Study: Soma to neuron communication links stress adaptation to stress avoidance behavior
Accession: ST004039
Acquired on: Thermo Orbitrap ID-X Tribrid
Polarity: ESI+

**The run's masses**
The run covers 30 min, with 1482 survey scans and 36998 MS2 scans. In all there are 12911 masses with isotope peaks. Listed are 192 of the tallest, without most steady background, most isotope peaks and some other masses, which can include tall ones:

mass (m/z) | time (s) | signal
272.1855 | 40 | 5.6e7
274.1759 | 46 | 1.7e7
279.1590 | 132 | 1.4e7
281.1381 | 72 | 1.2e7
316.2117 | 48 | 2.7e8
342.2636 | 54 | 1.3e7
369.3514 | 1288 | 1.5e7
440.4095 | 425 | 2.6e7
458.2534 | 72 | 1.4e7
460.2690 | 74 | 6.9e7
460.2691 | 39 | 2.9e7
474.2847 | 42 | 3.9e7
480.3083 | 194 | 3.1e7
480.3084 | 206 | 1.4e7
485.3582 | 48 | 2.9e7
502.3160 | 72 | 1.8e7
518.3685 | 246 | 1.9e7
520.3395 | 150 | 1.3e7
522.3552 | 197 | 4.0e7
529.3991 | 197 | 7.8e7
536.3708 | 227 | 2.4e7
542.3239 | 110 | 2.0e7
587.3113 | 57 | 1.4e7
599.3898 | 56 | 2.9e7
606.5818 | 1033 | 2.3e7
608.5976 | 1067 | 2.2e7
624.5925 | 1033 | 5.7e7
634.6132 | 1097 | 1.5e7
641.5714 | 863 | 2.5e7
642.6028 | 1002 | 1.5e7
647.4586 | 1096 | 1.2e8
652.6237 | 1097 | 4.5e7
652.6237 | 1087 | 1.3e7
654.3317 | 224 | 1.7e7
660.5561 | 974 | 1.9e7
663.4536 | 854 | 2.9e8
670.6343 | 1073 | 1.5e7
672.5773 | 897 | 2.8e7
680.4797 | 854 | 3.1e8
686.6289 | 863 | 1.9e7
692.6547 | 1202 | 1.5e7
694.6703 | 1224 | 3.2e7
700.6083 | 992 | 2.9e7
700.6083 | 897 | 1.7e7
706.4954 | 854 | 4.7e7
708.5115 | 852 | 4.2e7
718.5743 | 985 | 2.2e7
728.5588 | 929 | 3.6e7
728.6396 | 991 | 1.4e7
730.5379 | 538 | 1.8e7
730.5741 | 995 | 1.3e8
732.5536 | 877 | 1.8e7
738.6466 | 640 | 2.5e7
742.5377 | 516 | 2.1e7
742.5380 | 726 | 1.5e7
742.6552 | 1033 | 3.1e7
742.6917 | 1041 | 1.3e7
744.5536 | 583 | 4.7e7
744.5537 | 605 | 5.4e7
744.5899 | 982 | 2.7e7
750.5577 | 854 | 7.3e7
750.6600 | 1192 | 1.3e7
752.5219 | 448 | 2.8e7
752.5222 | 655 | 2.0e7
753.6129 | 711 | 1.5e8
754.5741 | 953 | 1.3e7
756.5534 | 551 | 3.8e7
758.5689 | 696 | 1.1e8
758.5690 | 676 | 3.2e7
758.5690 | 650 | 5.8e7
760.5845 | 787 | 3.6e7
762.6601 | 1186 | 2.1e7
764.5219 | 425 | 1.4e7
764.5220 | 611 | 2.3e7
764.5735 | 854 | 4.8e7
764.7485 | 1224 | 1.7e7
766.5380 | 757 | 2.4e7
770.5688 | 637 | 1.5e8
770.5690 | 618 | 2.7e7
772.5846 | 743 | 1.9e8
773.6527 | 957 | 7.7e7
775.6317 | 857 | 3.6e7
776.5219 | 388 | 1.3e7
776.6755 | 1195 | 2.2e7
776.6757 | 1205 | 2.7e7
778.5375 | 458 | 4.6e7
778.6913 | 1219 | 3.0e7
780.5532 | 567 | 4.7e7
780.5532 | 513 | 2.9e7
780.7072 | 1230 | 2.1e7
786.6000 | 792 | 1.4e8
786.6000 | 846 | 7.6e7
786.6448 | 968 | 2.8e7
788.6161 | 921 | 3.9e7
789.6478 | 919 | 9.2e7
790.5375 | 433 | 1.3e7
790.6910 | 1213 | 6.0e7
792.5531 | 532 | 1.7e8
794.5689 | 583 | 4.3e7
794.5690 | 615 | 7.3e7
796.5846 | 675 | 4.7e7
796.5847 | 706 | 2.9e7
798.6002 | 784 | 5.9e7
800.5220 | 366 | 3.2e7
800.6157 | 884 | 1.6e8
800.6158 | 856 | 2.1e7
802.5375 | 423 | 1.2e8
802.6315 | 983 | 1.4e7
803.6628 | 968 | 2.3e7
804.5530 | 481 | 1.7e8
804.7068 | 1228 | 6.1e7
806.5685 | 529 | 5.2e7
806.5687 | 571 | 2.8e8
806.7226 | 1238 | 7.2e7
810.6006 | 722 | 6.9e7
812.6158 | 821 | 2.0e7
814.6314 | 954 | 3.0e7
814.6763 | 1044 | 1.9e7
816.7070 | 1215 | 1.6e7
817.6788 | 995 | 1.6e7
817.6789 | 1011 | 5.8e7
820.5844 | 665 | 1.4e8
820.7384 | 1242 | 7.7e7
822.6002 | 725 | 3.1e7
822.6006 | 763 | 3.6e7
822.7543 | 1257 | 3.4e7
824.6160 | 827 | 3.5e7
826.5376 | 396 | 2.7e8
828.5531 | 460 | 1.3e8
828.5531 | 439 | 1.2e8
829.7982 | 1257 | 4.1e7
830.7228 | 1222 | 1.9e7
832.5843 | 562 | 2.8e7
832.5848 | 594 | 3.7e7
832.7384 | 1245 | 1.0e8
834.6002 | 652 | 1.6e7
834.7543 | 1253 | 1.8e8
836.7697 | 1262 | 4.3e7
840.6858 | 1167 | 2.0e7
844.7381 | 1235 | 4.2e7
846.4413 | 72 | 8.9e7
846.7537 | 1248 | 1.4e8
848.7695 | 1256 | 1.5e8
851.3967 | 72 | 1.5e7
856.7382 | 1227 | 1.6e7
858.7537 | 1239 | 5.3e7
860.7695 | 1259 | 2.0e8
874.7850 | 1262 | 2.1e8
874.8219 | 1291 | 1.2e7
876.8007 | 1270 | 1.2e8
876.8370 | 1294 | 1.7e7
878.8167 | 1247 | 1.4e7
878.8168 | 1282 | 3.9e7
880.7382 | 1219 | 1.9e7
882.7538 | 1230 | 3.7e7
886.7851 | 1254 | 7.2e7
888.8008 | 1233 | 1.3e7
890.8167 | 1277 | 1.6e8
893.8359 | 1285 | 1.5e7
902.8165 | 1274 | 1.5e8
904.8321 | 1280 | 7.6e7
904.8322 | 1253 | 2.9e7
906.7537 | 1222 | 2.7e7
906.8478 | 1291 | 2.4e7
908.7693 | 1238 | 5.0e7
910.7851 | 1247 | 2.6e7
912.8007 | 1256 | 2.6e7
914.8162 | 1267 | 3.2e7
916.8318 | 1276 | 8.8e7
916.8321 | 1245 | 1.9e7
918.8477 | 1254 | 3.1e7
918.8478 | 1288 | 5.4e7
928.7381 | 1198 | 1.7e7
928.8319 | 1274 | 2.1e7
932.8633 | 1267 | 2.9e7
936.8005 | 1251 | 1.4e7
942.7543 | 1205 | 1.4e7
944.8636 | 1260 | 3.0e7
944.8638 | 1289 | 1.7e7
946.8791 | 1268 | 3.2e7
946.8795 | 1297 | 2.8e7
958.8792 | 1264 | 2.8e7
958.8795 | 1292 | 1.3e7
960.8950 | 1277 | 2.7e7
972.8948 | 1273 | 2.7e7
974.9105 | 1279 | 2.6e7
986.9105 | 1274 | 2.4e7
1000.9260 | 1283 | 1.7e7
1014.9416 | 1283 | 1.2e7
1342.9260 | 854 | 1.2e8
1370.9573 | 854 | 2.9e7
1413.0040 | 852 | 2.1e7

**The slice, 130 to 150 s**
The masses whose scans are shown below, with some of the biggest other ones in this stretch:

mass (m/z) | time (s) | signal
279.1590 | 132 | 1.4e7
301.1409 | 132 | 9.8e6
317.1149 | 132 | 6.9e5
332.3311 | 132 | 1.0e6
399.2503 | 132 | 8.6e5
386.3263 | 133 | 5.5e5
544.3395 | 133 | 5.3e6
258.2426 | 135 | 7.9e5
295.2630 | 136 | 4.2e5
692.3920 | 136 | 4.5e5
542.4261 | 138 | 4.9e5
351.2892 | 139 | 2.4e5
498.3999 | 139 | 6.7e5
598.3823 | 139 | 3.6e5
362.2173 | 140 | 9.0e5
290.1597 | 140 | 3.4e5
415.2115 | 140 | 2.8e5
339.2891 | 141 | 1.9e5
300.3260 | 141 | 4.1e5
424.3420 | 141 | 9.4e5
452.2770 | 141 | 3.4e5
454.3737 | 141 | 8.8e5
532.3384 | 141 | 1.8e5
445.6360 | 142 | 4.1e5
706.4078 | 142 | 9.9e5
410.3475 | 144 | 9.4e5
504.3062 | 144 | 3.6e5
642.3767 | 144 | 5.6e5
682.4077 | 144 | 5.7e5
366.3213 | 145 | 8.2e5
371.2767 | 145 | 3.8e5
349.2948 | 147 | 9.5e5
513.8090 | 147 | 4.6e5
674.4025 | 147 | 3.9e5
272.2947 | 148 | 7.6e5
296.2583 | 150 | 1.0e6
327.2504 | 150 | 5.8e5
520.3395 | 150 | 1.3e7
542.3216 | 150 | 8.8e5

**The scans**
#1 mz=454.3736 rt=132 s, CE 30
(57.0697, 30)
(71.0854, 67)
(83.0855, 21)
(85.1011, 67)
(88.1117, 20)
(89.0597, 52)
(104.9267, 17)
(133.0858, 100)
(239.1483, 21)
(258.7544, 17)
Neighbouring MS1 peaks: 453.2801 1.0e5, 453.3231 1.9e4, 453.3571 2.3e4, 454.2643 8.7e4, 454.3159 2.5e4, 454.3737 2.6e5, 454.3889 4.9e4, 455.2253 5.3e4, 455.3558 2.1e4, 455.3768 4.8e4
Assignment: C23H52NO7+; most likely C23H48O7 as [M+NH4]+. No structure assigned. Likely class: Organooxygen compounds.
Assigned peaks: 57.0697 C4H9+; 71.0854 C5H11+; 83.0855 C6H11+; 85.1011 C6H13+; 89.0597 C4H9O2+; 133.0858 C6H13O3+; 239.1483 C10H23O6+
Possible structures for C23H48O7 [M+NH4]+ (probability): CCCCCCCCCCOCC(C)OCCOCCOCCOCCOCCO (in silico), p=17%; something else, p=83%

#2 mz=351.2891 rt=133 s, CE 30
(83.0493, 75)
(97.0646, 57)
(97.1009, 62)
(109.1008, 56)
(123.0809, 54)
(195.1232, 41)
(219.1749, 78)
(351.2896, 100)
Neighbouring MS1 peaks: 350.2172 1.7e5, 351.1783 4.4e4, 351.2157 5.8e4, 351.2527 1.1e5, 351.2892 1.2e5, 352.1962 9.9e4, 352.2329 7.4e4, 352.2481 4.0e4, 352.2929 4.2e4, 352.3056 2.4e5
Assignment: Tentative composition C22H39O3+. The spectrum may be mixed.
Assigned peaks: 83.0493 C5H7O+; 97.0646 C6H9O+; 97.1009 C7H13+; 109.1008 C8H13+; 123.0809 C8H11O+; 219.1749 C15H23O+; 351.2896 C22H39O3+ precursor
Possible structures for C22H38O3 [M+H]+ (probability): O=C(CC1CCC(C2CCC(CO)CC2)CC1)OCC1CCCCC1, p=16%; 4-hydroxy-6-heptadecylpyran-2-one, CCCCCCCCCCCCCCCCCc1cc(O)cc(=O)o1, p=9%; CC1CCC(OCC2CCC(CCC3CCC(C)C(=O)O3)CC2)CC1, p=8%; CC1CCC(OCC2CCC(CCC3CCC(C)OC3=O)CC2)CC1, p=7%; something else, p=60%

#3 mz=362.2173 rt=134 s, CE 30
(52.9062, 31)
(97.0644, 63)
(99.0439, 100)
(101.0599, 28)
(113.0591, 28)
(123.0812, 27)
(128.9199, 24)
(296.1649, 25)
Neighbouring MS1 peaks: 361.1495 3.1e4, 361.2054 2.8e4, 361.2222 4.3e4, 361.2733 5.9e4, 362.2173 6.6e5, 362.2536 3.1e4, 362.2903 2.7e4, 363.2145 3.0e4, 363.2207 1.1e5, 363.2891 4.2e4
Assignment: Composition C17H32NO7+; not identified further.
Assigned peaks: 97.0644 C6H9O+; 99.0439 C5H7O2+; 101.0599 C5H9O2+; 113.0591 C6H9O2+; 123.0812 C8H11O+
Possible structures for C17H28O7 [M+NH4]+ (probability): [6-oxo-6-(2-prop-2-enoyloxyethoxy)hexyl] 6-hydroxyhexanoate, C=CC(=O)OCCOC(=O)CCCCCOC(=O)CCCCCO, p=11%; C=CC(=O)OCCCOC(C1COC(C)(C)O1)C1COC(C)(C)O1, p=4%; something else, p=85%

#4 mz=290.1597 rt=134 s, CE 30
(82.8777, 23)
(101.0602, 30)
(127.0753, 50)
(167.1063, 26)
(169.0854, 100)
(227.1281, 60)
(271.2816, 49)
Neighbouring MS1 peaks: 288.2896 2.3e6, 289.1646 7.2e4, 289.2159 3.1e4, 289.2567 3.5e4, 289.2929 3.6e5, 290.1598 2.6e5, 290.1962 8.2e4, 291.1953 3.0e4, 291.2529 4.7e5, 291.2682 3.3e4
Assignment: C13H24NO6+; most likely C13H20O6 as [M+NH4]+. No structure assigned.
Assigned peaks: 101.0602 C5H9O2+; 127.0753 C7H11O2+; 167.1063 C10H15O2+; 169.0854 C9H13O3+; 227.1281 C12H19O4+ (loss of CH5NO2)

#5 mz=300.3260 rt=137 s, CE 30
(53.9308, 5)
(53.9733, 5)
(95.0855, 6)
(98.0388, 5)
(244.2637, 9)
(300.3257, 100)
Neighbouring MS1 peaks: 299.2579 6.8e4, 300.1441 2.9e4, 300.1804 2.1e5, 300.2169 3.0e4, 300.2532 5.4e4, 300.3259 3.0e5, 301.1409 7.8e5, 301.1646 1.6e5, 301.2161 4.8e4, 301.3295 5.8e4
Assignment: Composition C19H42NO+; not identified further.
Assigned peaks: 95.0855 C7H11+; 244.2637 C15H34NO+ (loss of C4H8); 300.3257 C19H42NO+ precursor

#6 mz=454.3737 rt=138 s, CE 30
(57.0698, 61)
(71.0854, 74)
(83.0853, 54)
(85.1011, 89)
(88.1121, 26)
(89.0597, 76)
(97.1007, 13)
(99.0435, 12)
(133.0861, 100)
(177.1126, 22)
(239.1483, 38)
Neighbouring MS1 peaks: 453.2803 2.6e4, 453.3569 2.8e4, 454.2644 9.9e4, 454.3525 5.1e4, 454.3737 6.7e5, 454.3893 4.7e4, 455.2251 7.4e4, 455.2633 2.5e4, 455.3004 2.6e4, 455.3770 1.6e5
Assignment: Composition C23H52NO7+; not identified further. Likely class: Organooxygen compounds.
Assigned peaks: 57.0698 C4H9+; 71.0854 C5H11+; 83.0853 C6H11+; 85.1011 C6H13+; 89.0597 C4H9O2+; 97.1007 C7H13+; 99.0435 C5H7O2+; 133.0861 C6H13O3+; 177.1126 C8H17O4+; 239.1483 C10H23O6+

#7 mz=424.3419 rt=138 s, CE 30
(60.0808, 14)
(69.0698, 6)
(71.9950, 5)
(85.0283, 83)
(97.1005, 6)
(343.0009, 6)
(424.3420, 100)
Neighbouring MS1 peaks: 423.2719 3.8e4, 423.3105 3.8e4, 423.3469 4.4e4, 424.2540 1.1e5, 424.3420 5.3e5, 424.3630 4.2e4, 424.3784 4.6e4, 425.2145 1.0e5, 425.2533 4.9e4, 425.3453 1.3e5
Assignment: Composition C25H46NO4+; not identified further. Likely class: Fatty Acyls.
Assigned peaks: 60.0808 C3H10N+; 69.0698 C5H9+; 85.0283 C4H5O2+; 97.1005 C7H13+; 424.3420 C25H46NO4+ precursor

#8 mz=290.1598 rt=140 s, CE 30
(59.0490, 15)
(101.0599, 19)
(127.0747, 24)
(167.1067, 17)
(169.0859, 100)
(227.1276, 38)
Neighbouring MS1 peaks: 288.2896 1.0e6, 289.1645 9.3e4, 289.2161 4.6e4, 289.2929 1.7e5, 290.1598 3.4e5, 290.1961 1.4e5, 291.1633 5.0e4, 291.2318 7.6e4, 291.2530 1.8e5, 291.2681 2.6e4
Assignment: C13H24NO6+; most likely C13H20O6 as [M+NH4]+. No structure assigned.
Assigned peaks: 59.0490 C3H7O+; 101.0599 C5H9O2+; 127.0747 C7H11O2+; 167.1067 C10H15O2+; 169.0859 C9H13O3+; 227.1276 C12H19O4+ (loss of CH5NO2)

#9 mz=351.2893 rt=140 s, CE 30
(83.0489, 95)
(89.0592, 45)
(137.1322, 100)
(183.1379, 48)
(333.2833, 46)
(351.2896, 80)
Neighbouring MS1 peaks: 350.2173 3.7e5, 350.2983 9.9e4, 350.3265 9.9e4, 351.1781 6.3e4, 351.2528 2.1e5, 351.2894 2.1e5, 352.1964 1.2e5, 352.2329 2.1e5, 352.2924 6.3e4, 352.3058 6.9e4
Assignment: Composition C22H39O3+; not identified further.
Assigned peaks: 83.0489 C5H7O+; 137.1322 C10H17+; 183.1379 C11H19O2+; 351.2896 C22H39O3+ precursor
Possible structures for C22H38O3 [M+H]+ (probability): 3,4-Dimethyl-5-pentyl-2-furanundecanoic acid, CCCCCc1oc(CCCCCCCCCCC(=O)O)c(C)c1C, p=29%; CCCCCCCCCCCCCC(O)=C1C(=O)CC(C)(C)CC1=O, p=16%; 3,7-dimethylocta-1,6-dien-3-yl 3-oxododecanoate, C=CC(C)(CCC=C(C)C)OC(=O)CC(=O)CCCCCCCCC, p=4%; something else, p=51%

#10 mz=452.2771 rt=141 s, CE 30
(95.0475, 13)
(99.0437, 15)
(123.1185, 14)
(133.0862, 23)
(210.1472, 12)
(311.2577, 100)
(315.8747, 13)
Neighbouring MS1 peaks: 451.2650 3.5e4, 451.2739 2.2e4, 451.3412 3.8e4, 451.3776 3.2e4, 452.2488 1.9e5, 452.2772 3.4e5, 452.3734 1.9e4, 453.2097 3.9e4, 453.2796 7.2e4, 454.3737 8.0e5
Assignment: lysophosphatidylethanolamine; LPE 16:1; C21H42NO7P; [M+H]+. Double-bond position and branching are not determined.
Assigned peaks: 99.0437 C5H7O2+; 133.0862 C6H13O3+; 311.2577 C19H35O3+

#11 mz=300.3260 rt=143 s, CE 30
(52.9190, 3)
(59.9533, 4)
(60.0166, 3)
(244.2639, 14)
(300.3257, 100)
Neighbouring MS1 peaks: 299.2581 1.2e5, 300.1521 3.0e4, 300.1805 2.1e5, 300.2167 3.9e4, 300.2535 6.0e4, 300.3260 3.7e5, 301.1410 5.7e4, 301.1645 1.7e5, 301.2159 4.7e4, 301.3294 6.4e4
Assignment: Composition C19H42NO+; not identified further.
Assigned peaks: 244.2639 C15H34NO+ (loss of C4H8); 300.3257 C19H42NO+ precursor

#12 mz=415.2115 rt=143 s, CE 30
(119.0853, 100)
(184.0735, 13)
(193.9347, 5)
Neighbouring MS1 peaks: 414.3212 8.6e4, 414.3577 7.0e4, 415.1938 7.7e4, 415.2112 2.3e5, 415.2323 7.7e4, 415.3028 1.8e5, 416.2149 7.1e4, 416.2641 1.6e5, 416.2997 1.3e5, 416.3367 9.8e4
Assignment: Composition C24H31O6+; not identified further.
Assigned peaks: 119.0853 C9H11+
Possible structures (probability): Schizandrin, COc1cc2c(c(OC)c1OC)-c1c(cc(OC)c(OC)c1OC)CC(C)(O)C(C)C2 as [M+H-H2O]+, p=26%; CCc1ccc(C2OC3COC(c4ccc(CC)cc4)OC3C(C(O)CO)O2)cc1 as [M+H]+, p=4%; something else, p=70%

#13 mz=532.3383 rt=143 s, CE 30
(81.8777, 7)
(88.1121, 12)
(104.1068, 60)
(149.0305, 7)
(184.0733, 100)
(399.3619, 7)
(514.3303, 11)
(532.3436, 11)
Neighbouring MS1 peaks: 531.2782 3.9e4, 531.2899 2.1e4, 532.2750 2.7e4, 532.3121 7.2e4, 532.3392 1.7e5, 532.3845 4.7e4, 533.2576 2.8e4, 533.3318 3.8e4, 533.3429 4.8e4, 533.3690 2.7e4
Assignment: LPC 19:3, C27H50NO7P, [M+H]+; lysophosphatidylcholine by its class-specific fragments. The chain is known only by its carbons and double bonds.
Assigned peaks: 88.1121 C5H14N+; 104.1068 C5H14NO+; 184.0733 C5H15NO4P+; 532.3436 C27H51NO7P+ precursor

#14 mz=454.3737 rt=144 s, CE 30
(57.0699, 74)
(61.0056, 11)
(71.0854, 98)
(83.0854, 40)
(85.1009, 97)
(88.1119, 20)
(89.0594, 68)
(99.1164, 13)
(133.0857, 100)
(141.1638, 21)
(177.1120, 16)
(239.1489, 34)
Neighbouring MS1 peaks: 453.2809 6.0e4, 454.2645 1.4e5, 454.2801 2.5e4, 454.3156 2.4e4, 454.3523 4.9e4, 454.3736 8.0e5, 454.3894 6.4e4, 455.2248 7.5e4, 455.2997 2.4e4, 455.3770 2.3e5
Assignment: Composition C23H52NO7+; not identified further. Likely class: Organooxygen compounds.
Assigned peaks: 57.0699 C4H9+; 71.0854 C5H11+; 83.0854 C6H11+; 85.1009 C6H13+; 89.0594 C4H9O2+; 99.1164 C7H15+; 133.0857 C6H13O3+; 141.1638 C10H21+; 177.1120 C8H17O4+; 239.1489 C10H23O6+

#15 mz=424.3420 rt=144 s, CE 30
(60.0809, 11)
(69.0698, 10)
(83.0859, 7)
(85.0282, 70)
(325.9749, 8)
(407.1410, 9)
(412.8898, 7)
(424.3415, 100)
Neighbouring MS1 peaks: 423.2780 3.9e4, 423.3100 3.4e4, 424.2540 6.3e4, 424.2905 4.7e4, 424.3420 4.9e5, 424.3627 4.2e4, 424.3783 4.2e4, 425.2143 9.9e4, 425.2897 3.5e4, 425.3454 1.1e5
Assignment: Composition C25H46NO4+; not identified further. Likely class: Fatty Acyls.
Assigned peaks: 60.0809 C3H10N+; 69.0698 C5H9+; 83.0859 C6H11+; 85.0282 C4H5O2+; 424.3415 C25H46NO4+ precursor

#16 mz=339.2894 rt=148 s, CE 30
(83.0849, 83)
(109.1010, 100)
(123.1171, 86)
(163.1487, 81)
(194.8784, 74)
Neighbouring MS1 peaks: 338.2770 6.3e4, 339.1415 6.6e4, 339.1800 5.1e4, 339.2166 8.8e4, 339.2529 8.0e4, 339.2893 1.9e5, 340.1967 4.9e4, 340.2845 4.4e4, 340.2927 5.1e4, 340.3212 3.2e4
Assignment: Composition C21H39O3+; not identified further.
Assigned peaks: 83.0849 C6H11+; 109.1010 C8H13+; 123.1171 C9H15+; 163.1487 C12H19+

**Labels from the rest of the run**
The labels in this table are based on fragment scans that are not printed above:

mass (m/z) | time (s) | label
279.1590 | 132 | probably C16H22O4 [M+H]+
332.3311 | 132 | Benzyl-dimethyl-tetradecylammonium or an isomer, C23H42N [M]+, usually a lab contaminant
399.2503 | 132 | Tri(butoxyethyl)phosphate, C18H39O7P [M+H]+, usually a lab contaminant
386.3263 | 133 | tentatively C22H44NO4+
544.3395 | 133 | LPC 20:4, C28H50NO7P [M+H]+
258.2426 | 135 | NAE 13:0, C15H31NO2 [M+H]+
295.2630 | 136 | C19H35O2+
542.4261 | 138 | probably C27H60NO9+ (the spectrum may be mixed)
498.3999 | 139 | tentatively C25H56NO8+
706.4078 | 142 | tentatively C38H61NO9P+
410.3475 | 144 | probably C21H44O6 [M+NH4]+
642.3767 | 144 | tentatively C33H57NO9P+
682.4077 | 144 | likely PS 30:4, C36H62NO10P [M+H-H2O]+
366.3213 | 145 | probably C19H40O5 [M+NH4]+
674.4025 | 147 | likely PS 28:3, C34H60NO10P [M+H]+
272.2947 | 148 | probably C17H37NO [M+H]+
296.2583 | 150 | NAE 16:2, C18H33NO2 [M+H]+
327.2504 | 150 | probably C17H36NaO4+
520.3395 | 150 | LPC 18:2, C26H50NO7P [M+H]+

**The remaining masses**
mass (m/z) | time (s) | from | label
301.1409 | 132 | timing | probably [M+Na]+ of the molecule that gives 279.1590 (C16H22O4)
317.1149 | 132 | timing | probably [M+K]+ of the molecule that gives 279.1590 (C16H22O4)
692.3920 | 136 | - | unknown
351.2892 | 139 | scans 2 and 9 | tentatively C22H39O3+ (the spectrum may be mixed)
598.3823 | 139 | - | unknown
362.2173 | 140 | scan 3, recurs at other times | C17H32NO7+ (perhaps background, or a peak's tail)
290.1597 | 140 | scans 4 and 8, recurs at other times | probably C13H20O6 [M+NH4]+ (perhaps background, or a peak's tail)
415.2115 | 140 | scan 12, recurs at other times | C24H31O6+ (perhaps background, or a peak's tail)
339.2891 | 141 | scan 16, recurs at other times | C21H39O3+ (perhaps background, or a peak's tail)
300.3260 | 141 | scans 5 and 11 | C19H42NO+
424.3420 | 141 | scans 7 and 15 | C25H46NO4+
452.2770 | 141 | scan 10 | LPE 16:1, C21H42NO7P [M+H]+
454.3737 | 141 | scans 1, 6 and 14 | probably C23H48O7 [M+NH4]+
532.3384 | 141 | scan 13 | LPC 19:3, C27H50NO7P [M+H]+
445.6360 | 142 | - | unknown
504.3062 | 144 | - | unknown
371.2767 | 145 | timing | probably [M+Na]+ of the molecule that gives 366.3213 (C19H40O5)
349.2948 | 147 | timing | probably [M+H]+ of the molecule that gives 366.3213 (C19H40O5)
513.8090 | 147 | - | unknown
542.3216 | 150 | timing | probably [M+Na]+ of the molecule that gives 520.3395 (LPC 18:2)

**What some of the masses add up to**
- At 132 s, 3 masses probably come from one molecule, C16H22O4: 279.1590 [M+H]+, 301.1409 [M+Na]+ and 317.1149 [M+K]+.
- At 145 s, 3 masses probably come from one molecule, C19H40O5: 366.3213 [M+NH4]+, 349.2948 [M+H]+ and 371.2767 [M+Na]+.
- At 150 s, 2 masses probably come from one molecule, LPC 18:2 (C26H50NO7P): 520.3395 [M+H]+ and 542.3216 [M+Na]+.